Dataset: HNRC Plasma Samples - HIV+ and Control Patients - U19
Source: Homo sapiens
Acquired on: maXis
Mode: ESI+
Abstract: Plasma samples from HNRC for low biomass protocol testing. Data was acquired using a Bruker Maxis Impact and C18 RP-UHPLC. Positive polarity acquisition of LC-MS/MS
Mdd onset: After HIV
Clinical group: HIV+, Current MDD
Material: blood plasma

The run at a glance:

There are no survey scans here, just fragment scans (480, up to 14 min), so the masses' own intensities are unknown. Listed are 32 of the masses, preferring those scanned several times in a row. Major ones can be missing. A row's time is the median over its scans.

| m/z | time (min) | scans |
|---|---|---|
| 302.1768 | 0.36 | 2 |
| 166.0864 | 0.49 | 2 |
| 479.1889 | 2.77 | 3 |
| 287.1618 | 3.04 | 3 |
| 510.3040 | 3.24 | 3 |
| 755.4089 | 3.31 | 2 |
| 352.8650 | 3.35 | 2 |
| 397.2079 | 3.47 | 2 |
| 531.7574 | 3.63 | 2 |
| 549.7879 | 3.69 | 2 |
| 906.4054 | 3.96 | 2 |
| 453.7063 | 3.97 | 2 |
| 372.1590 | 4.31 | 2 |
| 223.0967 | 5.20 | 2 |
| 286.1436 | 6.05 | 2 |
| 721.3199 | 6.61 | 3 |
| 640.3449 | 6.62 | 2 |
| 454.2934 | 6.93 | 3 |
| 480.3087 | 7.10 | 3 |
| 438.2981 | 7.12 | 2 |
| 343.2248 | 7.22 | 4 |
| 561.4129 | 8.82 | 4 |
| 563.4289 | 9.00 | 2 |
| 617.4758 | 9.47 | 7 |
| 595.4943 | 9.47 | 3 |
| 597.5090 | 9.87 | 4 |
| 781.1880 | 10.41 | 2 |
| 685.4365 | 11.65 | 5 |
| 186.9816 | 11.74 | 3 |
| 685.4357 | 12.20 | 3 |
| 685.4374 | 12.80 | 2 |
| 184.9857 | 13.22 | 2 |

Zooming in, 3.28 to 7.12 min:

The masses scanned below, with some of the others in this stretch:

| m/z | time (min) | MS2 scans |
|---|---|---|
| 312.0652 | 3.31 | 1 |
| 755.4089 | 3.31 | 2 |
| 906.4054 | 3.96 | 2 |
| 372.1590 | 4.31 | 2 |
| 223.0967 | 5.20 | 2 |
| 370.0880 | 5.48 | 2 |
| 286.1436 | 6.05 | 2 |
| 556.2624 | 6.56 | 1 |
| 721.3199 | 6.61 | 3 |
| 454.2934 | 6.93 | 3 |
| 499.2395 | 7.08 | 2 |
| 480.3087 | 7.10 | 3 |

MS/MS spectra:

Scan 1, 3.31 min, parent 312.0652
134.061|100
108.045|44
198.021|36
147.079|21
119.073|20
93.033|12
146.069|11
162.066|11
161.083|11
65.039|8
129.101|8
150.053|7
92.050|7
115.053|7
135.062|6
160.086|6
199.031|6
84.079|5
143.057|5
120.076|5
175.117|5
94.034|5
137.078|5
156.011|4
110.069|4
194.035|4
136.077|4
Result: Tentatively N4-acetyl-5-hydroxysulfamethoxazole*, CC(=O)Nc1ccc(S(=O)(=O)Nc2cc(CO)on2)cc1 (C12H13N3O5S, [M+H]+). Likely class: Benzene and substituted derivatives.
Assigned peaks: 65.039: C5H5+; 92.050: C6H6N+; 93.033: C6H5O+; 108.045: C6H6NO+; 119.073: C8H9N+•; 134.061: C8H8NO+; 147.079: C8H9N3+•; 156.011: C6H6NO2S+; 161.083: C10H11NO+•; 162.066: C8H8N3O+
Possible structures for C12H13N3O5S [M+H]+ (probability): N4-acetyl-5-hydroxysulfamethoxazole*, CC(=O)Nc1ccc(S(=O)(=O)Nc2cc(CO)on2)cc1 (0.60); not listed (0.40)

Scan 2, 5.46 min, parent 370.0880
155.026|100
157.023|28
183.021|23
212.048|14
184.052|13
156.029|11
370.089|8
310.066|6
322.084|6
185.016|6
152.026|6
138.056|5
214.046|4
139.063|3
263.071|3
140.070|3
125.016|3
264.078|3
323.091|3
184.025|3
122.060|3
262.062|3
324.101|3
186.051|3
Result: Likely formula C17H20ClNO4S ([M+H]+, ion C17H21ClNO4S+).
Assigned peaks: 138.056: C7H8NO2+; 152.026: C8H7ClN+; 155.026: C8H8ClO+; 183.021: C9H8ClO2+; 184.052: C9H11ClNO+; 185.016: C12H6Cl+; 212.048: C10H11ClNO2+; 310.066: C15H17ClNO2S+ loss of C2H4O2; 322.084: C16H17ClNO4+ loss of CH4S; 370.089: C17H21ClNO4S+ precursor
Possible structures for C17H20ClNO4S [M+H]+ (probability): COC(=O)C(c1ccccc1Cl)N1CCC(SC)C(=CC(=O)O)C1 (in silico) (0.17); not listed (0.83)

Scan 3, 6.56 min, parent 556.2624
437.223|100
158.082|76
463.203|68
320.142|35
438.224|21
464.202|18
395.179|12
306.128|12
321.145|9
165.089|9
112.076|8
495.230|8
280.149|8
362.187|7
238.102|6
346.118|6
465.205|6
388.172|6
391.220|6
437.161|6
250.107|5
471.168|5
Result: Small ions: 158.082 C7H12NO3+, 112.076 C6H10NO+.

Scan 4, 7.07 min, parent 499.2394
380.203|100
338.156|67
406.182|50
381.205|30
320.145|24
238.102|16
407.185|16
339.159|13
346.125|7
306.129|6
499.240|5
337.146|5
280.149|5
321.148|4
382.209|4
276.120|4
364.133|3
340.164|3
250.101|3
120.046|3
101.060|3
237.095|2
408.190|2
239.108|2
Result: Likely CC(C)c1c(C(=O)Nc2ccccc2)c(-c2ccccc2)c(-c2ccc(F)cc2)n1CCCCC(=O)O (C31H31FN2O3, [M+H]+). Likely class: Pyrroles.
Assigned peaks: 238.102: C16H13FN+; 280.149: C19H19FN+; 306.129: C20H17FNO+; 320.145: C21H19FNO+; 338.156: C21H21FNO2+; 346.125: C22H17FNO2+; 380.203: C24H27FNO2+; 499.240: C31H32FN2O3+ precursor
Possible structures for C31H31FN2O3 [M+H]+ (probability): CC(C)c1c(C(=O)Nc2ccccc2)c(-c2ccccc2)c(-c2ccc(F)cc2)n1CCCCC(=O)O (0.74); not listed (0.26)

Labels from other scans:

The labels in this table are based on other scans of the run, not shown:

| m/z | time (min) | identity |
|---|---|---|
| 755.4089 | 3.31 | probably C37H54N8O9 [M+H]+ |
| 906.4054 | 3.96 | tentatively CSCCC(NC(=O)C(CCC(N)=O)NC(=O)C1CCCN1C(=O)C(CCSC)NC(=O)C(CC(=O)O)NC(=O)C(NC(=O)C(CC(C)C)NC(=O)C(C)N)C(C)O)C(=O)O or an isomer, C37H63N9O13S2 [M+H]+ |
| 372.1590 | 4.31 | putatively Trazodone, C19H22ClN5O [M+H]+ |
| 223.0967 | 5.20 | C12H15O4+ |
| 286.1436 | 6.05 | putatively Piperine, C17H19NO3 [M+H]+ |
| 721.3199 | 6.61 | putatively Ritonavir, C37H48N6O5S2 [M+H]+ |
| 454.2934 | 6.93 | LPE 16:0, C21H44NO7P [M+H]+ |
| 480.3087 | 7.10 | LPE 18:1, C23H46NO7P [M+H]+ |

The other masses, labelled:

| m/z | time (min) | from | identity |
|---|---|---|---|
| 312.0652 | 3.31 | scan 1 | probably C12H13N3O5S [M+H]+ |
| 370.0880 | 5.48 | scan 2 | probably C17H20ClNO4S [M+H]+ |
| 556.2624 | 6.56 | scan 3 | no label |
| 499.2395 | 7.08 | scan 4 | likely CC(C)c1c(C(=O)Nc2ccccc2)c(-c2ccccc2)c(-c2ccc(F)cc2)n1CCCCC(=O)O, C31H31FN2O3 [M+H]+ |